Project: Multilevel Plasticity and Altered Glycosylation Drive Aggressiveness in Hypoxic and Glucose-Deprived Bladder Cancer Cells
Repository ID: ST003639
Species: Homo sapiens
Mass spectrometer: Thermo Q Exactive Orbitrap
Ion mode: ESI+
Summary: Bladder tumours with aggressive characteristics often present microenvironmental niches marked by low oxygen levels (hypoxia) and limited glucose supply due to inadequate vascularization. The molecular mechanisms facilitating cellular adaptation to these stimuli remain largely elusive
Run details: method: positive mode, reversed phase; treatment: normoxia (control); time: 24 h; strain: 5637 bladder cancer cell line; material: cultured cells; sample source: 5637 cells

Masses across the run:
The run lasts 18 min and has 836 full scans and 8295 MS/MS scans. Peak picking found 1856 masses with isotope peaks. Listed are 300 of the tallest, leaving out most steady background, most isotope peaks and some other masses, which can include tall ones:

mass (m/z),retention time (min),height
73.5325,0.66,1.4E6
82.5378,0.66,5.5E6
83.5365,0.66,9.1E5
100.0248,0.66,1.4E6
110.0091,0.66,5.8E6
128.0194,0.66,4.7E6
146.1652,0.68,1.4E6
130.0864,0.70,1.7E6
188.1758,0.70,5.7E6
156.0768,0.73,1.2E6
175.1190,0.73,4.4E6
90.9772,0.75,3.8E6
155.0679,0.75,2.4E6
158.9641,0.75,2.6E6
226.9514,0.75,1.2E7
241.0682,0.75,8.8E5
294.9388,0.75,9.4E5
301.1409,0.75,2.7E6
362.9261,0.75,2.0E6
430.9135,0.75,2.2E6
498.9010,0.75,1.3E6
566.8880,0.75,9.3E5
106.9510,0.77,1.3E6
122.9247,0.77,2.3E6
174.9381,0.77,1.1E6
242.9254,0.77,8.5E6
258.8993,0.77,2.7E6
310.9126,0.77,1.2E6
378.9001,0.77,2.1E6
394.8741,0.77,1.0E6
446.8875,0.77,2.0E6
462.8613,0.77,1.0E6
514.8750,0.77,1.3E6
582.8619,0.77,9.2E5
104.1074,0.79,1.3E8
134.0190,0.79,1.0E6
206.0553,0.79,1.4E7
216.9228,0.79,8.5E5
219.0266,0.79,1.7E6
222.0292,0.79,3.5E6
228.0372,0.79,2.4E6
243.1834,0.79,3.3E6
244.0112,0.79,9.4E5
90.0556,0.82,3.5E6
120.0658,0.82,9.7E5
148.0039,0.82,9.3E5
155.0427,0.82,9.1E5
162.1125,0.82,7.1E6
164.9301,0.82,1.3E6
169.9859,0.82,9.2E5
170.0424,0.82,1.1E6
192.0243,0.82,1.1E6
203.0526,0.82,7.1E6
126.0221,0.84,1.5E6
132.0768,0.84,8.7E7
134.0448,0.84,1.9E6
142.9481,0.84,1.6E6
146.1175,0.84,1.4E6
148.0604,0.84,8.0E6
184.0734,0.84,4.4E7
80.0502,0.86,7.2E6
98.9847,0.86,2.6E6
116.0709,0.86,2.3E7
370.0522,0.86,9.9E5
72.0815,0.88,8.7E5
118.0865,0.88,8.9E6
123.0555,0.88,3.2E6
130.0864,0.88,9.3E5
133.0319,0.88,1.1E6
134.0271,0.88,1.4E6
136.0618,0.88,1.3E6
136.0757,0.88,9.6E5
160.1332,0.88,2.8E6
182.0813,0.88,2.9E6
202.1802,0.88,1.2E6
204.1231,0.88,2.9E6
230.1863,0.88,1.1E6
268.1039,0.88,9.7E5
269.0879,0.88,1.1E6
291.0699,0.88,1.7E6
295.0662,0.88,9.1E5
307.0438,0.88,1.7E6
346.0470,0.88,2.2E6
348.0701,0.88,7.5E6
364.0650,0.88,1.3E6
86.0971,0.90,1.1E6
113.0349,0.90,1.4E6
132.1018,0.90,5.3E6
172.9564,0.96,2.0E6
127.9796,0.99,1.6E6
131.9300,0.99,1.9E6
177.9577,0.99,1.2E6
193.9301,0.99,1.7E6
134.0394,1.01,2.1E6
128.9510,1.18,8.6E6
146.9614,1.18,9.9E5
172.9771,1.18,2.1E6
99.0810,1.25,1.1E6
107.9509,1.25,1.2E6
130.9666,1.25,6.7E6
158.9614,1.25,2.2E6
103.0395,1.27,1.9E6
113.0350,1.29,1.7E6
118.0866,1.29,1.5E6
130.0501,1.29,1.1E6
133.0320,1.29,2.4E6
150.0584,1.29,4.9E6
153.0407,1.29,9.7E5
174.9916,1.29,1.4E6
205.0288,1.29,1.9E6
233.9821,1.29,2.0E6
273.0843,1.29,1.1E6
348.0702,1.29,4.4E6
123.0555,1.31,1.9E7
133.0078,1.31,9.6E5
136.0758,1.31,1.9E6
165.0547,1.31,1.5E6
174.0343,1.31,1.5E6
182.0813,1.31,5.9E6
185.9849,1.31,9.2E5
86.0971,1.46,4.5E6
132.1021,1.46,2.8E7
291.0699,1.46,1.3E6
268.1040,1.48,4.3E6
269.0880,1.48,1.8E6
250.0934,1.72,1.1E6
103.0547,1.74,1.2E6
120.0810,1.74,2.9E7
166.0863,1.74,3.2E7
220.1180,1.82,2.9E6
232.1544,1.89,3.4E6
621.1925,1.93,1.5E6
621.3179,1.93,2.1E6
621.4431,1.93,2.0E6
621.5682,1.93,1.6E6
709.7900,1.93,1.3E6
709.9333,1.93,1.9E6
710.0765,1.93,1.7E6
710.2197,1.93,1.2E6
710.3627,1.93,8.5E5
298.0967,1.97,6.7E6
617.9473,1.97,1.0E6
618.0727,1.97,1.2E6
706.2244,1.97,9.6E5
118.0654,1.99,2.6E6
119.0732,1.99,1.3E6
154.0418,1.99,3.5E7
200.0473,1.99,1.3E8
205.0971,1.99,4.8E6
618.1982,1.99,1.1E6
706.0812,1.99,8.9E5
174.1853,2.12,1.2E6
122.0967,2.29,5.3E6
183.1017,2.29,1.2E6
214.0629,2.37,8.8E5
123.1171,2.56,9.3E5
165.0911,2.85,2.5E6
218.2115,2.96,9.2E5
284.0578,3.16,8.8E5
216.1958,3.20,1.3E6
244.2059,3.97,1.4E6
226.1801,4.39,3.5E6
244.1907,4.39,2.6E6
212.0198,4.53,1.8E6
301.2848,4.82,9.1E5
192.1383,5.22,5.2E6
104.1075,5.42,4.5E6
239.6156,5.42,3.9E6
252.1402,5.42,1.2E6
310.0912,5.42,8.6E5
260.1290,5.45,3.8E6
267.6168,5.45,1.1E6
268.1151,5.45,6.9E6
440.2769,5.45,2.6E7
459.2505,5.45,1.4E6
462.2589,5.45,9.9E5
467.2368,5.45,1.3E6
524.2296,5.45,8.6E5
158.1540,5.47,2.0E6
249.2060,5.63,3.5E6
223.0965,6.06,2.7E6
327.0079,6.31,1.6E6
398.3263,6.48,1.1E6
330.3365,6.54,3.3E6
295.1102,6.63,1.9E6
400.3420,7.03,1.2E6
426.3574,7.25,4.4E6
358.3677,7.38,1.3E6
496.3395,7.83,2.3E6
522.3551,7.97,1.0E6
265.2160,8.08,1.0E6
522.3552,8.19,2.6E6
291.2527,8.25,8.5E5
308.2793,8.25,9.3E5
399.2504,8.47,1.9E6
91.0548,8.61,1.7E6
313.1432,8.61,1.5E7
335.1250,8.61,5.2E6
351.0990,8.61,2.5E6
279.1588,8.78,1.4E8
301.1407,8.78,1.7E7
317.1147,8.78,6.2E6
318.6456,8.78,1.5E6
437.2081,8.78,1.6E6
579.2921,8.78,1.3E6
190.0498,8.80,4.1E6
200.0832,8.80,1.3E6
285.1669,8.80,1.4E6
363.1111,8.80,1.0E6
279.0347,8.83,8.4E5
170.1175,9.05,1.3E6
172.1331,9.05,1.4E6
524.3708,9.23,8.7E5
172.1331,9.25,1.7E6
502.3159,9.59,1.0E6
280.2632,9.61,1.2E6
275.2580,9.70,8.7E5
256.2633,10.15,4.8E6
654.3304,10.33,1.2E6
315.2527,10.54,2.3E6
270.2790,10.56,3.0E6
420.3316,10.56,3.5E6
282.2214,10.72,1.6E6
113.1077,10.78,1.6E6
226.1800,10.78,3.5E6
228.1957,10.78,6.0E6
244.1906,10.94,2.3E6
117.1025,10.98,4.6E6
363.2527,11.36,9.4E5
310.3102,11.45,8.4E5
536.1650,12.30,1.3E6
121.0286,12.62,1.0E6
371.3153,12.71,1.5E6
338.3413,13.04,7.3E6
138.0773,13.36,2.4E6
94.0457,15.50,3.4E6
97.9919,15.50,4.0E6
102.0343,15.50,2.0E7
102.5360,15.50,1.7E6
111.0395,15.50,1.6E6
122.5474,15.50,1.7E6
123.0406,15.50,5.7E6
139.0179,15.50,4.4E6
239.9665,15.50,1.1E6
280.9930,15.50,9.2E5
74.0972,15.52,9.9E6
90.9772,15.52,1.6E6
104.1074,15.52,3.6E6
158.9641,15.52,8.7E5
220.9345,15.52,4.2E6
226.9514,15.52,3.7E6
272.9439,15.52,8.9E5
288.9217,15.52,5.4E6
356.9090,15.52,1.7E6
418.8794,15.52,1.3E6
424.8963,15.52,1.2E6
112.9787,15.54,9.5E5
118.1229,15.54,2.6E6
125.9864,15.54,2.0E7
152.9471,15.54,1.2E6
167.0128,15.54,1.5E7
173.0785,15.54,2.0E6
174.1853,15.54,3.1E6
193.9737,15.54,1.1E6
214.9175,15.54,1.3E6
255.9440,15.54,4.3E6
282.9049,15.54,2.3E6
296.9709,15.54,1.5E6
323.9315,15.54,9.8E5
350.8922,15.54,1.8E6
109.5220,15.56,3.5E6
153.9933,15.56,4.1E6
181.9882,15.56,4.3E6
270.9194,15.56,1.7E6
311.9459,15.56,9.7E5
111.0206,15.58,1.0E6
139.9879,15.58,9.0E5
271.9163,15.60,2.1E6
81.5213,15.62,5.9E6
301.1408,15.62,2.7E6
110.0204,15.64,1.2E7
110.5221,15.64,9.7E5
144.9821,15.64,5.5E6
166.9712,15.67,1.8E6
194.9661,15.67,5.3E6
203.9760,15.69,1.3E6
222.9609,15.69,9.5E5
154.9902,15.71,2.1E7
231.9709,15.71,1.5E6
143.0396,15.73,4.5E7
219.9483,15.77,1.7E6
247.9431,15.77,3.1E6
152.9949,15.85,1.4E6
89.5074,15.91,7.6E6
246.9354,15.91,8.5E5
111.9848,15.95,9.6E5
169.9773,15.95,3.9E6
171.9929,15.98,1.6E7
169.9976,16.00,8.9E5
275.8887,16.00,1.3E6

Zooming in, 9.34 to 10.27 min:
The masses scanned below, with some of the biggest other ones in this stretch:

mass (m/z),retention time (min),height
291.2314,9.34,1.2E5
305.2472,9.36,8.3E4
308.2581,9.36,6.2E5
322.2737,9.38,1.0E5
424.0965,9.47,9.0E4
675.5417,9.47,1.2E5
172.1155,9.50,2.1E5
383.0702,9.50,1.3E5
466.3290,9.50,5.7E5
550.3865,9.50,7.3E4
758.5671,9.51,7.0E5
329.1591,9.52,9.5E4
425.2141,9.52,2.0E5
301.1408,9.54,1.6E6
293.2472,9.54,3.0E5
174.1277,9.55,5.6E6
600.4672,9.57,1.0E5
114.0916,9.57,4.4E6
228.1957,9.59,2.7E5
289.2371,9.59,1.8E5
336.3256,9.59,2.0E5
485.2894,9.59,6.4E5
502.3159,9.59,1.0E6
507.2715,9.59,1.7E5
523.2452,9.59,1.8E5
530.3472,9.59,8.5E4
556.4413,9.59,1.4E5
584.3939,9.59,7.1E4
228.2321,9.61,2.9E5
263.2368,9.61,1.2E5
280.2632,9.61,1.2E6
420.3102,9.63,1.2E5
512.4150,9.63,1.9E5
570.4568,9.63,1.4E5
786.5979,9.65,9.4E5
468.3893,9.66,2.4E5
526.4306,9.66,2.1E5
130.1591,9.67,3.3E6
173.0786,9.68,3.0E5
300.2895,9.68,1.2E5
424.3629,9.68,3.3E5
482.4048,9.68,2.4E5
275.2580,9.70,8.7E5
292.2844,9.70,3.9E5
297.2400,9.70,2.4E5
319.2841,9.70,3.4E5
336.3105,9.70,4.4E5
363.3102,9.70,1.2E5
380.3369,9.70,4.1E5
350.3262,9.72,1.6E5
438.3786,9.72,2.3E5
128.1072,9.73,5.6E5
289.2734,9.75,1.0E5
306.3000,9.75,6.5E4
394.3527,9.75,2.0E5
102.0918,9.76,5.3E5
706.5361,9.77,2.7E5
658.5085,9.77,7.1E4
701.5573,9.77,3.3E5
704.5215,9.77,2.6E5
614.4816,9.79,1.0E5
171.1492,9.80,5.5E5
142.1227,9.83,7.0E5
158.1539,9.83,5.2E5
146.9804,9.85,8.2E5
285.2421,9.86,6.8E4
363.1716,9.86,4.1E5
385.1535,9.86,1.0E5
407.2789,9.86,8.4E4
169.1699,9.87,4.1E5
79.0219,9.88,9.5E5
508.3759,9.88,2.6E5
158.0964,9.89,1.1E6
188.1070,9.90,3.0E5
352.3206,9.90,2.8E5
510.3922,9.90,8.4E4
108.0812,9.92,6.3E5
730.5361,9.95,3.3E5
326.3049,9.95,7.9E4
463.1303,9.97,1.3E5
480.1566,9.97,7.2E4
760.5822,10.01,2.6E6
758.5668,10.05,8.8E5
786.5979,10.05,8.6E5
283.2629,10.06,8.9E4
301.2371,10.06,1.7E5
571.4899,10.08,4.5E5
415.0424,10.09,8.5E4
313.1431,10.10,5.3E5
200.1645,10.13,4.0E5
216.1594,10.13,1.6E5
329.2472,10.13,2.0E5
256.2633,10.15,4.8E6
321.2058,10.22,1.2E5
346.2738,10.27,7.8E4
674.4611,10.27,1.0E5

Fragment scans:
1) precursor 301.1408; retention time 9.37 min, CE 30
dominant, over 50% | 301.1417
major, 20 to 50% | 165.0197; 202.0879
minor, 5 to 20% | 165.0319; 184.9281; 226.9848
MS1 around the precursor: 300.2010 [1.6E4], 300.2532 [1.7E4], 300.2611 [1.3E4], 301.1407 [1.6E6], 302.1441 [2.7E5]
Composition C16H22NaO4+; not identified further.
Fragment ions:
165.0197 C8H5O4+
301.1417 precursor
Possible structures for C16H22O4 [M+Na]+ (probability):
Dibutyl phthalate, CCCCOC(=O)c1ccccc1C(=O)OCCCC: 0.12
other: 0.88

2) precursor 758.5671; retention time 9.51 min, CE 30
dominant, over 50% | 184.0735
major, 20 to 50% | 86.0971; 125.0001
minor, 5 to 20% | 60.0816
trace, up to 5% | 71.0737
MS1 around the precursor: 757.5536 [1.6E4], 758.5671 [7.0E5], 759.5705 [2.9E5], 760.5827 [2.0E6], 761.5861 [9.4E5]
phosphatidylcholine; PC 34:2; C42H80NO8P; [M+H]+.
Fragment ions:
60.0816 C3H10N+
86.0971 C5H12N+
125.0001 C2H6O4P+
184.0735 C5H15NO4P+

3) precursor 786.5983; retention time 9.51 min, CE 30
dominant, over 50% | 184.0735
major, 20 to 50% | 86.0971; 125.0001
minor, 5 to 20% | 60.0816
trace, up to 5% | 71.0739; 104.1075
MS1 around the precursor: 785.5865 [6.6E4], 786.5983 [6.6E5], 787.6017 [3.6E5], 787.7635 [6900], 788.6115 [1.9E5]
PC 36:2, C44H84NO8P, [M+H]+; phosphatidylcholine by its class-specific fragments.
Fragment ions:
60.0816 C3H10N+
86.0971 C5H12N+
125.0001 C2H6O4P+
184.0735 C5H15NO4P+

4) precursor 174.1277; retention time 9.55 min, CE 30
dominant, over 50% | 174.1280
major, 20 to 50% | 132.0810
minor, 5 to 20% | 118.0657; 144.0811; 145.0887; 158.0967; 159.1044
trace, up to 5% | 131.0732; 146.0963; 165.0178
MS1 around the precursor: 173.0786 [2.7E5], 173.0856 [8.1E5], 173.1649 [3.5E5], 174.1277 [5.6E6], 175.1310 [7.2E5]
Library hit: 2,2,4-Trimethyl-1,2-dihydroquinoline; C12H15N; [M+H]+; CC1=CC(C)(C)Nc2ccccc21. (Quinolines and derivatives).
Fragment ions:
118.0657 C8H8N+ (loss of C4H8)
132.0810 C9H10N+ (loss of C3H6)
144.0811 C10H10N+ (loss of C2H6)
145.0887 C10H11N+•
158.0967 C11H12N+ (loss of CH4)
159.1044 C11H13N+•
174.1280 precursor

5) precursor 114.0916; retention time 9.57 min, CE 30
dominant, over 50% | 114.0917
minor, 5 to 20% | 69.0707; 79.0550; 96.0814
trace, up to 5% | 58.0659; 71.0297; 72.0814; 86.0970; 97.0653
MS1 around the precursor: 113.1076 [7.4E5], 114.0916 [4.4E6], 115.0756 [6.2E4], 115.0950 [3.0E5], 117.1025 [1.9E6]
Composition C6H12NO+; not identified further.
Fragment ions:
58.0659 C3H8N+ (loss of C3H4O)
69.0707 C5H9+ (loss of CH3NO)
72.0814 C4H10N+ (loss of C2H2O)
79.0550 C6H7+ (loss of H2O + NH3)
86.0970 C5H12N+ (loss of CO)
96.0814 C6H10N+ (loss of H2O)
97.0653 C6H9O+ (loss of NH3)
114.0917 precursor

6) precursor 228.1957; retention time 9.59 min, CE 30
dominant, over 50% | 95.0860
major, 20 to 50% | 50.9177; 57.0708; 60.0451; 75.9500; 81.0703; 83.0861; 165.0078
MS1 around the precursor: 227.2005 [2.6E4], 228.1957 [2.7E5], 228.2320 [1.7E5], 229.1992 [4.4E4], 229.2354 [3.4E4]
Composition C13H26NO2+; not identified further.
Fragment ions:
57.0708 C4H9+
60.0451 C2H6NO+
81.0703 C6H9+
83.0861 C6H11+
95.0860 C7H11+

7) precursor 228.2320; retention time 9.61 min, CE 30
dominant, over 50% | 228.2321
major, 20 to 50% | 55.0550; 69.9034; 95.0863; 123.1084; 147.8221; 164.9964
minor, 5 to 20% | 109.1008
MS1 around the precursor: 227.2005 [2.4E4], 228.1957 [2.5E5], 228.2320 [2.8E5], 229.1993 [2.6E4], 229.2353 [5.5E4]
Ion formula probably C14H30NO+. A better scan would help confirm this.

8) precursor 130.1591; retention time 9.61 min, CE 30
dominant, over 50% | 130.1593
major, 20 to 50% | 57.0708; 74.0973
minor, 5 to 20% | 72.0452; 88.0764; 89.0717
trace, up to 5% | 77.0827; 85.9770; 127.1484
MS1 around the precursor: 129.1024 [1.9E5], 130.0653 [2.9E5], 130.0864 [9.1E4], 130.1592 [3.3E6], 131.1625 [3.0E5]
Composition C8H20N+; not identified further. Class: Organonitrogen compounds.
Fragment ions:
57.0708 C4H9+ (loss of C4H11N)
74.0973 C4H12N+ (loss of C4H8)
130.1593 precursor

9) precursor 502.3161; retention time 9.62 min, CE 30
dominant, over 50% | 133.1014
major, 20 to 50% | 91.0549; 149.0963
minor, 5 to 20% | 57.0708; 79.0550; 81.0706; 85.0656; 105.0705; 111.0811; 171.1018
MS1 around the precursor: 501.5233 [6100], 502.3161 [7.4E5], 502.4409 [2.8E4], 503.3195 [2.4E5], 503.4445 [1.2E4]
Level 3: C29H40O6 | [M+NH4]+ | c1cc(C2OC(CCC)C3OC(c4ccc(CCC)cc4)OC(C(O)CO)C3O2)ccc1CCC or isomer. Belongs to Benzenoids / Benzene and substituted derivatives.
Fragment ions:
79.0550 C6H7+
85.0656 C5H9O+
91.0549 C7H7+
105.0705 C8H9+
133.1014 C10H13+
149.0963 C10H13O+
171.1018 C9H15O3+

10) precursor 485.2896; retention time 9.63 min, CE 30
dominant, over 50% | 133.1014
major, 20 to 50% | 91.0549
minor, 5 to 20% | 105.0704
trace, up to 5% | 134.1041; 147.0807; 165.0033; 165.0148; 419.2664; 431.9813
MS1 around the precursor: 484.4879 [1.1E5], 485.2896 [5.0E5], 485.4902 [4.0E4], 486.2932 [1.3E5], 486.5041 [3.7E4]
Elutes with scan 9, and the two masses fit one molecule, C29H40O6, as [M+NH4]+ there and [M+H]+ here. C29H40O6, [M+H]+: CCCc1ccc(C2OC(C(O)CO)C3OC(c4ccc(CCC)cc4)OC(CCC)C3O2)cc1 or an isomer (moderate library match). Class: Benzene and substituted derivatives.
Fragment ions:
91.0549 C7H7+
105.0704 C8H9+
133.1014 C10H13+
147.0807 C10H11O+

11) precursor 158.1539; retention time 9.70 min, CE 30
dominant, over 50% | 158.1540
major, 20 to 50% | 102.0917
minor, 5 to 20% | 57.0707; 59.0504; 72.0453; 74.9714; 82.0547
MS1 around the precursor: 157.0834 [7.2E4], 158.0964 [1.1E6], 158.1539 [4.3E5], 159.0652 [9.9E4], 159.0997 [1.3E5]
Composition C9H20NO+; not identified further.
Fragment ions:
57.0707 C4H9+
72.0453 C3H6NO+ (loss of C6H14)
102.0917 C5H12NO+ (loss of C4H8)
158.1540 precursor

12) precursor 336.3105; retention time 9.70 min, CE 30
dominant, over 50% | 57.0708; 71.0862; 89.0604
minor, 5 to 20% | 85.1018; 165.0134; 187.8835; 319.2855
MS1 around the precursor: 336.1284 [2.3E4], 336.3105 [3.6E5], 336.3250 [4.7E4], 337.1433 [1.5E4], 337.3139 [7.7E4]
[M+NH4]+ of C18H38O4; probably Triethylene Glycol Monododecyl Ether, CCCCCCCCCCCCOCCOCCOCCO or a near isomer. Class: Organooxygen compounds.
Fragment ions:
57.0708 C4H9+
71.0862 C5H11+
85.1018 C6H13+
319.2855 C18H39O4+ (loss of NH3)

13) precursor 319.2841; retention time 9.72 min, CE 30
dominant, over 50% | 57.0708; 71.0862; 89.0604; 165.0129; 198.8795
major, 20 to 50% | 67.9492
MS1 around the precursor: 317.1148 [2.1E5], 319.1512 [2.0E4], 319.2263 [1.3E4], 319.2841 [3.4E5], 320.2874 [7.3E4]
Elutes with scan 12, and the two masses fit one molecule, C18H38O4, as [M+NH4]+ there and [M+H]+ here. That would make the ion C18H39O4+.
Fragment ions:
57.0708 C4H9+
71.0862 C5H11+

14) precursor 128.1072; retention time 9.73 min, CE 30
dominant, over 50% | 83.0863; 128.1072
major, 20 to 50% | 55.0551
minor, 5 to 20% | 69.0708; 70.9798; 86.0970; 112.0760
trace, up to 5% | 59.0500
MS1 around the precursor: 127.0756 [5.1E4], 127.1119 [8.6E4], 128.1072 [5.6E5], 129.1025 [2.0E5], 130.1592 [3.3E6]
[M+H]+ of C7H13NO; best candidate, uncertain: N-Cyclohexylformamide, O=CNC1CCCCC1.
Fragment ions:
55.0551 C4H7+ (loss of C3H7NO)
59.0500 C3H7O+ (loss of C4H7N)
69.0708 C5H9+ (loss of C2H5NO)
83.0863 C6H11+ (loss of CH3NO)
86.0970 C5H12N+ (loss of C2H2O)
112.0760 C6H10NO+ (loss of CH4)
128.1072 precursor
Possible structures for C7H13NO [M+H]+ (probability):
N-Cyclohexylformamide, O=CNC1CCCCC1: 0.54
Cyclohexanecarboxamide, NC(=O)C1CCCCC1: 0.04
other: 0.42

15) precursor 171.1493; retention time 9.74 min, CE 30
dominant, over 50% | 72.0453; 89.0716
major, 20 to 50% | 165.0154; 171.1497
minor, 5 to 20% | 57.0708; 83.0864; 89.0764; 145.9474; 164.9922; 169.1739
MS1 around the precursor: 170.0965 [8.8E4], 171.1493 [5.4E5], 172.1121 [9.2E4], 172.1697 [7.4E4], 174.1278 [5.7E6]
Composition C9H19N2O+; not identified further. Possibly formed in the source.
Fragment ions:
57.0708 C4H9+
72.0453 C3H6NO+ (loss of C6H13N)
83.0864 C6H11+ (loss of C3H8N2O)
89.0716 C3H9N2O+ (loss of C6H10)
171.1497 precursor

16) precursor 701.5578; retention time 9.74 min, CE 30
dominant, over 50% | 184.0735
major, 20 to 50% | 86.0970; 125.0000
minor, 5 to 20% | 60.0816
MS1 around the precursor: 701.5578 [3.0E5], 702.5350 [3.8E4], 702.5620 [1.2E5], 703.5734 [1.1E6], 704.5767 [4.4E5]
Lipid: SM 34:2;O2 (C39H77N2O6P, [M+H]+).
Fragment ions:
60.0816 C3H10N+
86.0970 C5H12N+
125.0000 C2H6O4P+
184.0735 C5H15NO4P+

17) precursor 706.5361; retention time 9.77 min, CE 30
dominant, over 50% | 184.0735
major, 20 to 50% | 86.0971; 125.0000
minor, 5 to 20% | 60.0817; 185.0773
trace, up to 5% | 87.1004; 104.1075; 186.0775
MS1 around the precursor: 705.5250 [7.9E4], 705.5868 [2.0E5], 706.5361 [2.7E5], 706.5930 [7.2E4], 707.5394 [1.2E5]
Level 3: PC 30:0 | C38H76NO8P | [M+H]+.
Fragment ions:
60.0817 C3H10N+
86.0971 C5H12N+
125.0000 C2H6O4P+
184.0735 C5H15NO4P+

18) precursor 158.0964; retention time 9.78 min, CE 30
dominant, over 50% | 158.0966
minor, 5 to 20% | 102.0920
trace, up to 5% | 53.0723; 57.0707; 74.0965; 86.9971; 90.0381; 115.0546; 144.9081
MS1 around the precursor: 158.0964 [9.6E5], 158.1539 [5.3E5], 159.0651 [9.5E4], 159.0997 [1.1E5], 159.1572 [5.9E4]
Ion formula probably C11H12N+. A better scan would help confirm this.

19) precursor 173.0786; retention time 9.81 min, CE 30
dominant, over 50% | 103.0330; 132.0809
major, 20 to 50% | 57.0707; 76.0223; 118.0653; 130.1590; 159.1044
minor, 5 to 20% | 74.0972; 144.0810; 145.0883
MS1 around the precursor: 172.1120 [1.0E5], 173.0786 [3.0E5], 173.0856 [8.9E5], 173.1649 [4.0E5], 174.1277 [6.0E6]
Low-mass fragments fit 57.0707 C4H9+. The spectrum may be mixed.

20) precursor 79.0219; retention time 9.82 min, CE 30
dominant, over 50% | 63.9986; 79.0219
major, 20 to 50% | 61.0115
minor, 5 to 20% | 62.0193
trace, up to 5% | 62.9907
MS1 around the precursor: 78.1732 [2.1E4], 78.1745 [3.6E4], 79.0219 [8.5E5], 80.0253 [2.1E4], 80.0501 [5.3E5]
Ion formula probably C2H7OS+.
Fragment ions:
61.0115 C2H5S+ (loss of H2O)
79.0219 precursor
Possible structures for C2H6OS [M+H]+ (probability):
Dimethyl sulfoxide, C[S+](C)[O-]: 0.41
2-Mercaptoethanol, OCCS: 0.04
other: 0.55

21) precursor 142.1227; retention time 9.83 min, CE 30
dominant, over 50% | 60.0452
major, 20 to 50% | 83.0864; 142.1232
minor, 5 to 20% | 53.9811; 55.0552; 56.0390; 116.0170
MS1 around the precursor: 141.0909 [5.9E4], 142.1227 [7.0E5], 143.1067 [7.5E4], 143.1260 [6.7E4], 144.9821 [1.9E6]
C8H16NO+; most likely C8H15NO as [M+H]+. No structure assigned.
Fragment ions:
55.0552 C4H7+ (loss of C4H9NO)
60.0452 C2H6NO+ (loss of C6H10)
83.0864 C6H11+ (loss of C2H5NO)
142.1232 precursor
Possible structures for C8H15NO [M+H]+ (probability):
N-Cyclohexylacetamide, CC(=O)NC1CCCCC1: 0.47
other: 0.53

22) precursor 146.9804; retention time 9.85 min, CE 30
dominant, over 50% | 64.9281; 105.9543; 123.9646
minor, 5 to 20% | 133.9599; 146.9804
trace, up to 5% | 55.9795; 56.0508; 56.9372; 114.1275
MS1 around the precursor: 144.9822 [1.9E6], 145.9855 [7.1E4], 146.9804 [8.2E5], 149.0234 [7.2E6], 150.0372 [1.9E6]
Likely inorganic or metal-containing ion.

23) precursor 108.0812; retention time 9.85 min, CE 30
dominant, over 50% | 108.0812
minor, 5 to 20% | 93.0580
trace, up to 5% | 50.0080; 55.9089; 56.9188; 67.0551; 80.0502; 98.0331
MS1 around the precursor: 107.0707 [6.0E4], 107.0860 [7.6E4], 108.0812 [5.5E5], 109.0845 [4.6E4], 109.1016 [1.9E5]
Composition C7H10N+; not identified further.
Fragment ions:
67.0551 C5H7+ (loss of C2H3N)
80.0502 C5H6N+ (loss of C2H4)
93.0580 C6H7N+•
108.0812 precursor

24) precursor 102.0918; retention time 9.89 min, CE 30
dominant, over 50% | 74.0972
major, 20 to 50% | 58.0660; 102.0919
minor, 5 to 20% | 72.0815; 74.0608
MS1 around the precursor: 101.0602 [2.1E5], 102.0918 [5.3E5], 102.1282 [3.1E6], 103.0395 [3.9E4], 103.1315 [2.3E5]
Composition C5H12NO+; not identified further.
Fragment ions:
58.0660 C3H8N+ (loss of C2H4O)
72.0815 C4H10N+ (loss of CH2O)
74.0608 C3H8NO+ (loss of C2H4)
74.0972 C4H12N+ (loss of CO)
102.0919 precursor

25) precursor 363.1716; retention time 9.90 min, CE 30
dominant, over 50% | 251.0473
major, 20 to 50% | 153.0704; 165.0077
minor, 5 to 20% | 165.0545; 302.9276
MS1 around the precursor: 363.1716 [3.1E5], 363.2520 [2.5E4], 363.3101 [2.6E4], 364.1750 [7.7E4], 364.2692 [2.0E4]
Likely 2-Ethylhexyl diphenyl phosphate, CCCCC(CC)COP(=O)(Oc1ccccc1)Oc1ccccc1 (C20H27O4P, [M+H]+). Class: Organic phosphoric acids and derivatives.
Fragment ions:
153.0704 C12H9+
251.0473 C12H12O4P+ (*OP(=O)(Oc1ccccc1)Oc1ccccc1)
Possible structures for C20H27O4P [M+H]+ (probability):
2-Ethylhexyl diphenyl phosphate, CCCCC(CC)COP(=O)(Oc1ccccc1)Oc1ccccc1: 0.71
2-ethylhexyl (4-phenylphenyl) hydrogen phosphate, CCCCC(CC)COP(=O)(O)Oc1ccc(-c2ccccc2)cc1: 0.03
other: 0.26

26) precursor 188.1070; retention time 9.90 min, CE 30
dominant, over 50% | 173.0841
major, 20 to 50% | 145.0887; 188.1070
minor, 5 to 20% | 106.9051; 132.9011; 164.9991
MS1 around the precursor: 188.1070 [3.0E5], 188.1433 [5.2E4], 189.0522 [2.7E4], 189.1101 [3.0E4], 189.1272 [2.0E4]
Composition C12H14NO+; not identified further.
Fragment ions:
145.0887 C10H11N+•
173.0841 C11H11NO+•
188.1070 precursor

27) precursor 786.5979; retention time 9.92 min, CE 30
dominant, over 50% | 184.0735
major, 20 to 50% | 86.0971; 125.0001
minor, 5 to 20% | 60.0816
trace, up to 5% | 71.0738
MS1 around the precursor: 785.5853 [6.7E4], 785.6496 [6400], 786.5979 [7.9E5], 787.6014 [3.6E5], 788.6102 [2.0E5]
Fragments are those of a phosphatidylcholine. Mass fits PC 36:2, C44H84NO8P, as [M+H]+.
Fragment ions:
60.0816 C3H10N+
86.0971 C5H12N+
125.0001 C2H6O4P+
184.0735 C5H15NO4P+

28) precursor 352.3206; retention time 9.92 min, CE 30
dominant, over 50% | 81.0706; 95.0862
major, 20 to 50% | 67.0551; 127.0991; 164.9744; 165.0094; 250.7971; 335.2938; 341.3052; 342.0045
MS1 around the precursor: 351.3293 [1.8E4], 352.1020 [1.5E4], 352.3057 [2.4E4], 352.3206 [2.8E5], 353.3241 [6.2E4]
Composition C22H42NO2+; not identified further.
Fragment ions:
67.0551 C5H7+
81.0706 C6H9+
95.0862 C7H11+

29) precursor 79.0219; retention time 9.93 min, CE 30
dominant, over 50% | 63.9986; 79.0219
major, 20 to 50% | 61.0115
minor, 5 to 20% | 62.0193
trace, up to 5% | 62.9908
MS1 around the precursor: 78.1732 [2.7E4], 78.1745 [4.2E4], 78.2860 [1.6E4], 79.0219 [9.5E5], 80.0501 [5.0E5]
Ion formula probably C2H7OS+.
Fragment ions:
61.0115 C2H5S+ (loss of H2O)
79.0219 precursor
Possible structures for C2H6OS [M+H]+ (probability):
Dimethyl sulfoxide, C[S+](C)[O-]: 0.41
2-Mercaptoethanol, OCCS: 0.04
other: 0.55

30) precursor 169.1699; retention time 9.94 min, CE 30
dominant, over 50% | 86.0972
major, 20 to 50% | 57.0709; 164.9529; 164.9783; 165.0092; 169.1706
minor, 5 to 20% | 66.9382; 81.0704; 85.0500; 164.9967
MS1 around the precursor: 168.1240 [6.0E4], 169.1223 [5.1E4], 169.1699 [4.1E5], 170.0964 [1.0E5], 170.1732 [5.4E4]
C10H21N2+; most likely C10H20N2 as [M+H]+. No structure assigned. A better scan would help confirm this.
Fragment ions:
57.0709 C4H9+
81.0704 C6H9+ (loss of C4H12N2)
86.0972 C5H12N+ (loss of C5H9N)
169.1706 precursor

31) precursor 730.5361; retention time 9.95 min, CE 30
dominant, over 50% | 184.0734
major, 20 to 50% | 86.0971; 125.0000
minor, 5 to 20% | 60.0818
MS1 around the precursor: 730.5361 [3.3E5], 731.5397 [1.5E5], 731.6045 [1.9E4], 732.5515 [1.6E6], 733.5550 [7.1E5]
[M+H]+ of PC 32:2, C40H76NO8P (rule-based lipid annotation).
Fragment ions:
60.0818 C3H10N+
86.0971 C5H12N+
125.0000 C2H6O4P+
184.0734 C5H15NO4P+

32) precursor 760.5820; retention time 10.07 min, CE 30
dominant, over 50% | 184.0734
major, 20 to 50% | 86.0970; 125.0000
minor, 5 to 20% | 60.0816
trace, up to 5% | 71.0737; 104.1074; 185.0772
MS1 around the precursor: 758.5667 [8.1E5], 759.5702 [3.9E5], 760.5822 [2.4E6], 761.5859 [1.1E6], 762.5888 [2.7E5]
Level 3: PC 34:1 | C42H82NO8P | [M+H]+.
Fragment ions:
60.0816 C3H10N+
86.0970 C5H12N+
125.0000 C2H6O4P+
184.0734 C5H15NO4P+

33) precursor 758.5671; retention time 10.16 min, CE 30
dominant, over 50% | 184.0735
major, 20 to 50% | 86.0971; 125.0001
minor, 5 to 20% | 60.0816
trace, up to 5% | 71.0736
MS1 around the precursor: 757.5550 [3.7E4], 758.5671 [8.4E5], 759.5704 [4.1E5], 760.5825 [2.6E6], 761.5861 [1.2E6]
[M+H]+ of PC 34:2, C42H80NO8P (rule-based lipid annotation).
Fragment ions:
60.0816 C3H10N+
86.0971 C5H12N+
125.0001 C2H6O4P+
184.0735 C5H15NO4P+

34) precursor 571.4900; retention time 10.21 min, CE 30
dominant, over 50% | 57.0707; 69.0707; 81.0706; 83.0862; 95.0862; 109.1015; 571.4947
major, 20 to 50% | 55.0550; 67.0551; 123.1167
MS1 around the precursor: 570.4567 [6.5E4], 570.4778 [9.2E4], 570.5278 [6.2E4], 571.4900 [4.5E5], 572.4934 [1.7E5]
Low-mass fragments fit 123.1167 C9H15+, 109.1015 C8H13+, 95.0862 C7H11+, 83.0862 C6H11+, 81.0706 C6H9+, 69.0707 C5H9+, 67.0551 C5H7+, 57.0707 C4H9+, 55.0550 C4H7+.

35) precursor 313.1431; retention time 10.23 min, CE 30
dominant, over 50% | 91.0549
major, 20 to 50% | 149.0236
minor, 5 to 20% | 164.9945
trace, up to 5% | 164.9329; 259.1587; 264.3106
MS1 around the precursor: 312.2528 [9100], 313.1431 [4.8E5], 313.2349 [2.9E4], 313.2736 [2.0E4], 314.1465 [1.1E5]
Tentatively Benzyl butyl phthalate, CCCCOC(=O)c1ccccc1C(=O)OCc1ccccc1 or a related isomer (C19H20O4, [M+H]+). Class: Benzene and substituted derivatives.
Fragment ions:
91.0549 C7H7+
149.0236 C8H5O3+

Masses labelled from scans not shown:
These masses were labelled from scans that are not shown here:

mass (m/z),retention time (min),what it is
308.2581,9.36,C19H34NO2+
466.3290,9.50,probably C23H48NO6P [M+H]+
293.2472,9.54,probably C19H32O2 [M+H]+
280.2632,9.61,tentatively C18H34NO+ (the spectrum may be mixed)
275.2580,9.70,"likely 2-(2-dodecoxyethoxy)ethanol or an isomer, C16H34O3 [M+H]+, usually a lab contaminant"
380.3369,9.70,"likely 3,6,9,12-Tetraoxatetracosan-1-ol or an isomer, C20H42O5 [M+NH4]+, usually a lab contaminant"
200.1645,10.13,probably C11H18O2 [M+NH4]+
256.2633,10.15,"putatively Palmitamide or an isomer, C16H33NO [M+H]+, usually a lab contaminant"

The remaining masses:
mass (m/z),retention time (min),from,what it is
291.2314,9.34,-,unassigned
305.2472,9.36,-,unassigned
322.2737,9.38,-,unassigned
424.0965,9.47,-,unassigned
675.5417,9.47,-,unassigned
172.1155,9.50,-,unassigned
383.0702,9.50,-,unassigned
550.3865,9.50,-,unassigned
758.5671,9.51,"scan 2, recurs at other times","PC 34:2, C42H80NO8P [M+H]+ (perhaps background, or a peak's tail)"
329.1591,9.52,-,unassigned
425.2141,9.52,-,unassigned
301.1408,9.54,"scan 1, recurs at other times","C16H22NaO4+ (perhaps background, or a peak's tail)"
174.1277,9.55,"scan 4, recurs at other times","putatively 2,2,4-Trimethyl-1,2-dihydroquinoline, C12H15N [M+H]+, usually a lab contaminant (perhaps background, or a peak's tail)"
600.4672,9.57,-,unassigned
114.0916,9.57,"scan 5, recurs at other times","C6H12NO+ (perhaps background, or a peak's tail)"
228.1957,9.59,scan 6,C13H26NO2+
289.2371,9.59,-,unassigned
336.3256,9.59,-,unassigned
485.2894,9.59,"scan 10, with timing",probably [M+H]+ of the molecule that gives 502.3159 (C29H40O6)
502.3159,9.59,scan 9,"tentatively CCCc1ccc(C2OC(C(O)CO)C3OC(c4ccc(CCC)cc4)OC(CCC)C3O2)cc1 or an isomer, C29H40O6 [M+NH4]+"
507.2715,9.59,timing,probably [M+Na]+ of the molecule that gives 502.3159 (C29H40O6)
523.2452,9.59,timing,probably [M+K]+ of the molecule that gives 502.3159 (C29H40O6)
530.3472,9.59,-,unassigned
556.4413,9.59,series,"probably an ethoxylated polymer, in a series 44.026 Da apart in neutral mass"
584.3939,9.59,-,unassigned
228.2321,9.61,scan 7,tentatively C14H30NO+
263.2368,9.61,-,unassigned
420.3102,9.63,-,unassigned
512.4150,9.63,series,"probably an ethoxylated polymer, in a series 44.026 Da apart in neutral mass"
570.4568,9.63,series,"probably an ethoxylated polymer, in a series 44.026 Da apart in neutral mass"
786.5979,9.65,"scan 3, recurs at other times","PC 36:2, C44H84NO8P [M+H]+ (perhaps background, or a peak's tail)"
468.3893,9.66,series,"probably an ethoxylated polymer, in a series 44.026 Da apart in neutral mass"
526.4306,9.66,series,"probably an ethoxylated polymer, in a series 44.026 Da apart in neutral mass"
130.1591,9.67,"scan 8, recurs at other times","C8H20N+ (perhaps background, or a peak's tail)"
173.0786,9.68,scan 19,unassigned
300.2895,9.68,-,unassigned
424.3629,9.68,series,"probably an ethoxylated polymer, in a series 44.026 Da apart in neutral mass"
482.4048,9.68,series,"probably an ethoxylated polymer, in a series 44.026 Da apart in neutral mass"
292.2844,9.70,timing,"probably [M+NH4]+ of the molecule that gives 275.2580 (likely 2-(2-dodecoxyethoxy)ethanol or an isomer), usually a lab contaminant"
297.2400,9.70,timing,"probably [M+Na]+ of the molecule that gives 275.2580 (likely 2-(2-dodecoxyethoxy)ethanol or an isomer), usually a lab contaminant"
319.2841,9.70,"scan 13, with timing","probably [M+H]+ of the molecule that gives 336.3105 (likely Triethylene Glycol Monododecyl Ether or an isomer), usually a lab contaminant"
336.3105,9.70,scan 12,"likely Triethylene Glycol Monododecyl Ether or an isomer, C18H38O4 [M+NH4]+, usually a lab contaminant"
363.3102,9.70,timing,"probably [M+H]+ of the molecule that gives 380.3369 (likely 3,6,9,12-Tetraoxatetracosan-1-ol or an isomer), usually a lab contaminant"
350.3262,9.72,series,"probably an ethoxylated polymer, in a series 44.026 Da apart in neutral mass"
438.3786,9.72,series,"probably an ethoxylated polymer, in a series 44.026 Da apart in neutral mass"
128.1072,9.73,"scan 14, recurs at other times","tentatively N-Cyclohexylformamide, C7H13NO [M+H]+ (perhaps background, or a peak's tail)"
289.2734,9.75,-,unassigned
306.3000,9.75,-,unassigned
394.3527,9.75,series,"probably an ethoxylated polymer, in a series 44.026 Da apart in neutral mass"
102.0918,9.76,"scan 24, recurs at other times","C5H12NO+ (perhaps background, or a peak's tail)"
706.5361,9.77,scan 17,"PC 30:0, C38H76NO8P [M+H]+"
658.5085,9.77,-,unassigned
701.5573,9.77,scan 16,"SM 34:2;O2, C39H77N2O6P [M+H]+"
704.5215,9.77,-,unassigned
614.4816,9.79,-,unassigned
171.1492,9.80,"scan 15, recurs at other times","C9H19N2O+ (perhaps background, or a peak's tail)"
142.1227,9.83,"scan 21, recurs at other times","probably C8H15NO [M+H]+ (perhaps background, or a peak's tail)"
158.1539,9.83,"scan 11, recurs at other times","C9H20NO+ (perhaps background, or a peak's tail)"
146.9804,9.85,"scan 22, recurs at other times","probably an inorganic or metal-containing ion (perhaps background, or a peak's tail)"
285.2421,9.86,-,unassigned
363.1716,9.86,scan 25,"likely 2-Ethylhexyl diphenyl phosphate, C20H27O4P [M+H]+, usually a lab contaminant"
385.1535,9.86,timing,"probably [M+Na]+ of the molecule that gives 363.1716 (likely 2-Ethylhexyl diphenyl phosphate), usually a lab contaminant"
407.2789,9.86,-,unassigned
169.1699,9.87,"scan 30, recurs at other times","probably C10H20N2 [M+H]+ (perhaps background, or a peak's tail)"
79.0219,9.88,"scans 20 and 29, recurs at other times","tentatively C2H7OS+ (perhaps background, or a peak's tail)"
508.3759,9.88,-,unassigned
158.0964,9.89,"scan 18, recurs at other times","tentatively C11H12N+ (perhaps background, or a peak's tail)"
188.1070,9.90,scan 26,C12H14NO+
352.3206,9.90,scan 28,C22H42NO2+
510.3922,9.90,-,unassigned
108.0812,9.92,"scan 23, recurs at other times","C7H10N+ (perhaps background, or a peak's tail)"
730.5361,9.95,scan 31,"PC 32:2, C40H76NO8P [M+H]+"
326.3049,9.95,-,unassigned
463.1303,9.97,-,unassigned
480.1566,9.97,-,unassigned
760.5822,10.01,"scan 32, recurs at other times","PC 34:1, C42H82NO8P [M+H]+ (perhaps background, or a peak's tail)"
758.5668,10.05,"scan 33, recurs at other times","PC 34:2, C42H80NO8P [M+H]+ (perhaps background, or a peak's tail)"
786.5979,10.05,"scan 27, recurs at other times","PC 36:2, C44H84NO8P [M+H]+ (perhaps background, or a peak's tail)"
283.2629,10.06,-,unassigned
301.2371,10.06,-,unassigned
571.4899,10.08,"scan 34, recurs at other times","unassigned (perhaps background, or a peak's tail)"
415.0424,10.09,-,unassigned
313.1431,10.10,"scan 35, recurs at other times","tentatively Benzyl butyl phthalate or an isomer, C19H20O4 [M+H]+, usually a lab contaminant (perhaps background, or a peak's tail)"
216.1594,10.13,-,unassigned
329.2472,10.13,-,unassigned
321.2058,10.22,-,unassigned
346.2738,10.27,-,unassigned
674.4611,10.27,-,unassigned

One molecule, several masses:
- At 9.59 min, 4 masses probably come from one molecule, tentatively CCCc1ccc(C2OC(C(O)CO)C3OC(c4ccc(CCC)cc4)OC(CCC)C3O2)cc1 or an isomer (C29H40O6): 502.3159 [M+NH4]+, 485.2894 [M+H]+, 507.2715 [M+Na]+ and 523.2452 [M+K]+.
- At 9.70 min, 2 masses probably come from one molecule, likely Triethylene Glycol Monododecyl Ether or an isomer (C18H38O4), usually a lab contaminant: 336.3105 [M+NH4]+ and 319.2841 [M+H]+.
- At 9.70 min, 3 masses probably come from one molecule, likely 2-(2-dodecoxyethoxy)ethanol or an isomer (C16H34O3), usually a lab contaminant: 275.2580 [M+H]+, 297.2400 [M+Na]+ and 292.2844 [M+NH4]+.
- At 9.70 min, 2 masses probably come from one molecule, likely 3,6,9,12-Tetraoxatetracosan-1-ol or an isomer (C20H42O5), usually a lab contaminant: 380.3369 [M+NH4]+ and 363.3102 [M+H]+.
- At 9.86 min, 2 masses probably come from one molecule, likely 2-Ethylhexyl diphenyl phosphate (C20H27O4P), usually a lab contaminant: 363.1716 [M+H]+ and 385.1535 [M+Na]+.